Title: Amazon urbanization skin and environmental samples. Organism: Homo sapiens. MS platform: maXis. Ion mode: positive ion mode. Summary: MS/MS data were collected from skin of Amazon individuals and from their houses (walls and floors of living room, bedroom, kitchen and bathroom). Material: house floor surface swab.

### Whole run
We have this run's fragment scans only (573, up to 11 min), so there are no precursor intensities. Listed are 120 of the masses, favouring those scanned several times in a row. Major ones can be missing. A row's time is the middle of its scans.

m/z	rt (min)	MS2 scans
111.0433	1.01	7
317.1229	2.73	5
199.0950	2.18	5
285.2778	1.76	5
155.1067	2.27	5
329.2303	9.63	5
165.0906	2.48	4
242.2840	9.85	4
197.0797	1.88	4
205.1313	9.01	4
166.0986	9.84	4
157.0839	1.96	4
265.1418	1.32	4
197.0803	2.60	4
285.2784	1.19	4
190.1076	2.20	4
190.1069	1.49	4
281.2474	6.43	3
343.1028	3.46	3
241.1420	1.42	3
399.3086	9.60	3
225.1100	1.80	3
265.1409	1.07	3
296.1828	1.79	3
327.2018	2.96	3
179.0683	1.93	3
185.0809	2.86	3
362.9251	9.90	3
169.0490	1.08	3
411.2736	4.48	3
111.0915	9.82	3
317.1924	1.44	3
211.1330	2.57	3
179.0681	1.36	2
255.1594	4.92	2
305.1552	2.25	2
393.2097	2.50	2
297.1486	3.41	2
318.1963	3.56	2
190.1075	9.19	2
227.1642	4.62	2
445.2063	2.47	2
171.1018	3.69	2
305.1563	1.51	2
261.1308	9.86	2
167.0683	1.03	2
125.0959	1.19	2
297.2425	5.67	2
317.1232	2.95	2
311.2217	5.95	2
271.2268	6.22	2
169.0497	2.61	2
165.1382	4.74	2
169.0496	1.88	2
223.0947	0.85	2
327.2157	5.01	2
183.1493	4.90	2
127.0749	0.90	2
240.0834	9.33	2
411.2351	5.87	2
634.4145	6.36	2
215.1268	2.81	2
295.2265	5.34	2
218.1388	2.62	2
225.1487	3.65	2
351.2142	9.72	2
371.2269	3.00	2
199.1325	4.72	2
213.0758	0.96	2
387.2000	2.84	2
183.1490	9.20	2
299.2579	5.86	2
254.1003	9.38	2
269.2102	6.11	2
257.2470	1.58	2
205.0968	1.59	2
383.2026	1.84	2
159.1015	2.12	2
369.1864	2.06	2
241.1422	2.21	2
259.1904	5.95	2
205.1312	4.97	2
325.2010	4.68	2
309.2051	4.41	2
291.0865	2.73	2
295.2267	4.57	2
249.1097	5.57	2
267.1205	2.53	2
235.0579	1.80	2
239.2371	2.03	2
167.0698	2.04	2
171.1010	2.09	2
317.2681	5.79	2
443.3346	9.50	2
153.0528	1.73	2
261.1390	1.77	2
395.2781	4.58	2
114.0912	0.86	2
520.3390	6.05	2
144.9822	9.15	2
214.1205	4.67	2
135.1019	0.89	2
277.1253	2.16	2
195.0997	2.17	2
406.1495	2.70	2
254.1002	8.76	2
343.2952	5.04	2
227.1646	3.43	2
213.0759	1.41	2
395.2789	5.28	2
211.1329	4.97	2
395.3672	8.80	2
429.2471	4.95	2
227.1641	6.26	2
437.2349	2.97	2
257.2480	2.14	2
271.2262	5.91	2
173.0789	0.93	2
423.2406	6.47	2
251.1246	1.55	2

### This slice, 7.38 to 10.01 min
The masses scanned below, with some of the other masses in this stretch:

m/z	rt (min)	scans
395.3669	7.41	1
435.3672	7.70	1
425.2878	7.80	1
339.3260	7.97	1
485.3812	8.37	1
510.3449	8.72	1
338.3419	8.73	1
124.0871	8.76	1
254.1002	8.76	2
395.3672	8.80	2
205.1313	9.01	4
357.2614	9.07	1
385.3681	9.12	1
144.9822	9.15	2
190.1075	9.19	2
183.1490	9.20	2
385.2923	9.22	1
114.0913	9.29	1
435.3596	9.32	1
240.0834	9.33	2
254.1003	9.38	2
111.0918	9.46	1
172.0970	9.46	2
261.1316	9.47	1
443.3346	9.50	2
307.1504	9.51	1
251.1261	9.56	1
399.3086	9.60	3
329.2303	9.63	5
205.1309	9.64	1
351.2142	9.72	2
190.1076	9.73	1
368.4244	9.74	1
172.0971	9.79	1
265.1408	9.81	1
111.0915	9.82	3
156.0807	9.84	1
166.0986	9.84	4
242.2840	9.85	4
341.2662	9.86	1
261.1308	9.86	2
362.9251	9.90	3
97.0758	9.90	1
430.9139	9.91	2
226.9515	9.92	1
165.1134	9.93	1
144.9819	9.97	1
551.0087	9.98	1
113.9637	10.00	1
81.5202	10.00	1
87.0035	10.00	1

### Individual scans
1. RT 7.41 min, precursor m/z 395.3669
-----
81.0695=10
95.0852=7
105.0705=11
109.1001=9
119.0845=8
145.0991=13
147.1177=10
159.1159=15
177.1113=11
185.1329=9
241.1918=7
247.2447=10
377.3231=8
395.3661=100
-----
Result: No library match. No confident formula. Small ions: 147.1177 C11H15+, 105.0705 C8H9+, 95.0852 C7H11+, 81.0695 C6H9+.

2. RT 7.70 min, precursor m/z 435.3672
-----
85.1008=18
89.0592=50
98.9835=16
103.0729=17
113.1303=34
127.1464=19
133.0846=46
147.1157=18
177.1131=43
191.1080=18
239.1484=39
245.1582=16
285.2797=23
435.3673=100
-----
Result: Ion C24H51O6+, likely [M+H]+ of C24H50O6; structure open.

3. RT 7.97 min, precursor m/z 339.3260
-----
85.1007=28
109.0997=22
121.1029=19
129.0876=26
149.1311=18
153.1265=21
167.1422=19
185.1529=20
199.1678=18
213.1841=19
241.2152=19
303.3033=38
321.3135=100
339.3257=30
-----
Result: Ion formula C22H43O2+; adduct and structure open. Confidence 1.00.
Peak assignments:
339.3257: precursor
321.3135: C22H41O+ (H2O lost)
303.3033: C22H39+ (2 H2O lost)
241.2152: C15H29O2+ (C7H14 lost)
213.1841: C13H25O2+
199.1678: C12H23O2+
185.1529: C11H21O2+
167.1422: C11H19O+
153.1265: C10H17O+
85.1007: C6H13+

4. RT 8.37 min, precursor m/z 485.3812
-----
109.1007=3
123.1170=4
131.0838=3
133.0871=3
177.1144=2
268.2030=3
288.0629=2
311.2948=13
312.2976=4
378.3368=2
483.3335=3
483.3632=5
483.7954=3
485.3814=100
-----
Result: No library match. No confident formula. Small ions: 123.1170 C9H15+, 109.1007 C8H13+.

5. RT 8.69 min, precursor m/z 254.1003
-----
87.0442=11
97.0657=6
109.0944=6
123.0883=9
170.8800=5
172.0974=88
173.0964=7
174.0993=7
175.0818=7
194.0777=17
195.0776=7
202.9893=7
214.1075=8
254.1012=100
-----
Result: Ion formula probably C10H17NNaO5+. Confidence 0.59.
Possible structures for C10H17NO5 [M+Na]+ (probability):
2-[acetyl(2-acetyloxyethyl)amino]ethyl acetate, CC(=O)OCCN(CCOC(C)=O)C(C)=O: 0.46
other: 0.54
Peak assignments:
254.1012: precursor
214.1075: C10H16NO4+ (HNaO lost)
194.0777: C8H13NNaO3+ (C2H4O2 lost)
172.0974: C8H14NO3+ (C2H3NaO2 lost)
97.0657: C6H9O+
87.0442: C4H7O2+

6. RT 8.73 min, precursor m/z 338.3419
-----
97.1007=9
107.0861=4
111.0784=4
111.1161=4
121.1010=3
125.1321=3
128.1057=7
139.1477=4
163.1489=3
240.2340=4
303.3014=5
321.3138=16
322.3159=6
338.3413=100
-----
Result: Ion C22H44NO+, likely [M+H]+ of C22H43NO; structure open. Confidence 0.93.
Peak assignments:
338.3413: precursor
321.3138: C22H41O+ (NH3 lost)
163.1489: C12H19+
139.1477: C10H19+
125.1321: C9H17+
121.1010: C9H13+
111.1161: C8H15+
107.0861: C8H11+
97.1007: C7H13+

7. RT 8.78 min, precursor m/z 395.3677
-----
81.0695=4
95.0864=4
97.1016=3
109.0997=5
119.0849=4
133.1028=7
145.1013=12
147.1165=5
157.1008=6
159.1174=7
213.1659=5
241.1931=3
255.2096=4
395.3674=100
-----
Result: Ion formula probably C29H47+. Confidence 0.81.
Peak assignments:
395.3674: precursor
255.2096: C19H27+
159.1174: C12H15+
157.1008: C12H13+
147.1165: C11H15+
145.1013: C11H13+
119.0849: C9H11+
97.1016: C7H13+
95.0864: C7H11+
81.0695: C6H9+

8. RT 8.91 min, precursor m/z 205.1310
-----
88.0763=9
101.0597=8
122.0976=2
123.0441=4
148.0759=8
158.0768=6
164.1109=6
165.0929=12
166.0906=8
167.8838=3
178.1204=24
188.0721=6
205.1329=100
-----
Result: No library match. No confident formula. Neutral losses: HCN to 178.1204. Small ions: 88.0763 C4H10NO+.

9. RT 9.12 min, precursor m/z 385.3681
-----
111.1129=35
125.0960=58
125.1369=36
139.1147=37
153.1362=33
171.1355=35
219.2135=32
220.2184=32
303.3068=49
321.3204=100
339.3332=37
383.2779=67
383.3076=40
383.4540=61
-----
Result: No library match. No confident formula.

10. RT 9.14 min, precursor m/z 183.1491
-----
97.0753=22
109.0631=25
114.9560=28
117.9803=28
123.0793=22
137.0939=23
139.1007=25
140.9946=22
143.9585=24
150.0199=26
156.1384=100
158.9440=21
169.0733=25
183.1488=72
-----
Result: Ion formula probably C10H19N2O+. The call may need more than this one scan.

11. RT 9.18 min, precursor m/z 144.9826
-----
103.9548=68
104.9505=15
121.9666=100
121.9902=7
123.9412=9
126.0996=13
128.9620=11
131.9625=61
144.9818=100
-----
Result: Likely inorganic or metal-containing ion. Confidence 0.80.

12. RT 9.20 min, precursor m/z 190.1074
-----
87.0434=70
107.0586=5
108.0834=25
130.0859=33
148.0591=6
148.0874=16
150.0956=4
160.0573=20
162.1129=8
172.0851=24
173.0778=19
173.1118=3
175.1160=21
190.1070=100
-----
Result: Ion formula C8H16NO4+; adduct and structure open.

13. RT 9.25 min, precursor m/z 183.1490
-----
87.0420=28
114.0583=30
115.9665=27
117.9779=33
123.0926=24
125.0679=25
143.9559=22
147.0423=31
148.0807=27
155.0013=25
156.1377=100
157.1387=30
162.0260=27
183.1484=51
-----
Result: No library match. No confident formula. Neutral losses: HCN to 156.1377. Small ions: 123.0926 C7H11N2+.

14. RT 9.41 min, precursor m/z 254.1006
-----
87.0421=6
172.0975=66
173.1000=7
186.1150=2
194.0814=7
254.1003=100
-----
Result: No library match. Tentative formulas, best first: C12H16NO5+ 0.14. Small ions: 172.0975 C8H14NO3+.

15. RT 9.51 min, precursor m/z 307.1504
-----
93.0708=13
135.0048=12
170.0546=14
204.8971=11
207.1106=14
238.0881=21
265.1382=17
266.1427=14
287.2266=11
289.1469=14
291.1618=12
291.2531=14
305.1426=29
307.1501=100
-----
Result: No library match. No confident formula. Neutral losses: C2H2O to 265.1382. Small ions: 93.0708 C7H9+.

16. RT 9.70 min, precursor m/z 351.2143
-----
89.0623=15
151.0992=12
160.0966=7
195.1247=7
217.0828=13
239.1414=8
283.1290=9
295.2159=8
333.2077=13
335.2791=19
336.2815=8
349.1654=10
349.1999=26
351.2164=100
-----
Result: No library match. No confident formula.

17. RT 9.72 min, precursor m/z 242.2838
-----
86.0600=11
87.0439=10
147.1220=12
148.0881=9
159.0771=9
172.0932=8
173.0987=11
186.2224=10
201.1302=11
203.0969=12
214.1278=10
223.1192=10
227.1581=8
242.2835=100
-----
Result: Ion formula probably C16H36N+.

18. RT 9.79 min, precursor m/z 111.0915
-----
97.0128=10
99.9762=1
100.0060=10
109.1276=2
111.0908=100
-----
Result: Ion formula probably C6H11N2+.

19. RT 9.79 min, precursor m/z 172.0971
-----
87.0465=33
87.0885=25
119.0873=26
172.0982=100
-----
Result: Ion formula probably C8H14NO3+. This scan alone may not settle the call.

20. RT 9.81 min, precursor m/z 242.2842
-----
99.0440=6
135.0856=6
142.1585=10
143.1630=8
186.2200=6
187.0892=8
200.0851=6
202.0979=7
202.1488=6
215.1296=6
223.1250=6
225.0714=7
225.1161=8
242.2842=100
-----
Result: Ion formula C16H36N+; adduct and structure open.

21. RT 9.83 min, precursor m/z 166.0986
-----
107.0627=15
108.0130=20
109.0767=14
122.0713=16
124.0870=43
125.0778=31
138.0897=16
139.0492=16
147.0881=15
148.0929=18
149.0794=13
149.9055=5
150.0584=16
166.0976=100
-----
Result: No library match. No confident formula. Neutral losses: C2H2O to 124.0870. Small ions: 109.0767 C6H9N2+.

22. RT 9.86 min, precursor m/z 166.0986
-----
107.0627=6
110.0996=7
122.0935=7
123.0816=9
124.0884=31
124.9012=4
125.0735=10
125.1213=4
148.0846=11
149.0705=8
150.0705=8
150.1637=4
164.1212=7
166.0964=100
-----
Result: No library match. No confident formula. Neutral losses: C2H2O to 124.0884. Small ions: 123.0816 C8H11O+.

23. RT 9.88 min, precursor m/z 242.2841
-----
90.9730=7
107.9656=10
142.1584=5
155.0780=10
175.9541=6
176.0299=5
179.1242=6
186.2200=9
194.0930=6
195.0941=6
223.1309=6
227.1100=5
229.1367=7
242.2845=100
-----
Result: Ion formula probably C16H36N+.

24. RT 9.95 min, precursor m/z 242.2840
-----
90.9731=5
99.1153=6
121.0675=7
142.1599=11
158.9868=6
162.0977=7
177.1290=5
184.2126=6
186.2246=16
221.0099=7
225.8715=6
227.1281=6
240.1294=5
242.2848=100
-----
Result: Ion formula probably C16H36N+.

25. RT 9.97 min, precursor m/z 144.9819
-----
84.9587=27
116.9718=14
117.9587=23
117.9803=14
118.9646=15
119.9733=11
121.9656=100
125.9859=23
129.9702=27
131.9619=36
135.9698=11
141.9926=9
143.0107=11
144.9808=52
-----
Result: Reads as iron adduct ion (FeC3H7NO2+). This scan alone may not settle the call. Confidence 0.92.

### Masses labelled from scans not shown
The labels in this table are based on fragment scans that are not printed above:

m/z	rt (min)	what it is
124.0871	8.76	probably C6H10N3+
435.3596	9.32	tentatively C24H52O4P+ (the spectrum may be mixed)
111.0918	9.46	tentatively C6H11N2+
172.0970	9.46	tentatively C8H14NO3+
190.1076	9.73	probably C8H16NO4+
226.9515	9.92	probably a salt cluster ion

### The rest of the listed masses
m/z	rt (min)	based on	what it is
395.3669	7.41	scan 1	unknown
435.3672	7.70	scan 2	probably C24H50O6 [M+H]+
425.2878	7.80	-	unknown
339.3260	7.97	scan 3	C22H43O2+
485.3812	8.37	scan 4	unknown
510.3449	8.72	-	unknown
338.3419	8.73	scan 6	probably C22H43NO [M+H]+
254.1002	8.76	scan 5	tentatively C10H17NNaO5+
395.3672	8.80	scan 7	tentatively C29H47+
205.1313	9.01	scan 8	unknown
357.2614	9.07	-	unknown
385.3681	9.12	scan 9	unknown
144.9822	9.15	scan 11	probably an inorganic or metal-containing ion
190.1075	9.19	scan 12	probably C8H16NO4+
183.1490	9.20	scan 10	tentatively C10H19N2O+
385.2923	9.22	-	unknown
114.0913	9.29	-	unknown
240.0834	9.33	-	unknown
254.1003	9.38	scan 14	unknown
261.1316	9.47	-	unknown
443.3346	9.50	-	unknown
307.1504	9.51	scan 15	unknown
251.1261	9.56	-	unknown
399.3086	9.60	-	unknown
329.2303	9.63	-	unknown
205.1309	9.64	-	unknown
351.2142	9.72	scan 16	unknown
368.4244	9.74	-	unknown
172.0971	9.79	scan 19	tentatively C8H14NO3+
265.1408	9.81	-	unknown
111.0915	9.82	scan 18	tentatively C6H11N2+
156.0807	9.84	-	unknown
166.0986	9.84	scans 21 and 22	unknown
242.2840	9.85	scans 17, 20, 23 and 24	tentatively C16H36N+
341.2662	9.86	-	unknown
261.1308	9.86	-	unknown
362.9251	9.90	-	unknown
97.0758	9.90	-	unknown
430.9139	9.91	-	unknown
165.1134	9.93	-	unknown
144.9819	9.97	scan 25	probably an iron adduct ion
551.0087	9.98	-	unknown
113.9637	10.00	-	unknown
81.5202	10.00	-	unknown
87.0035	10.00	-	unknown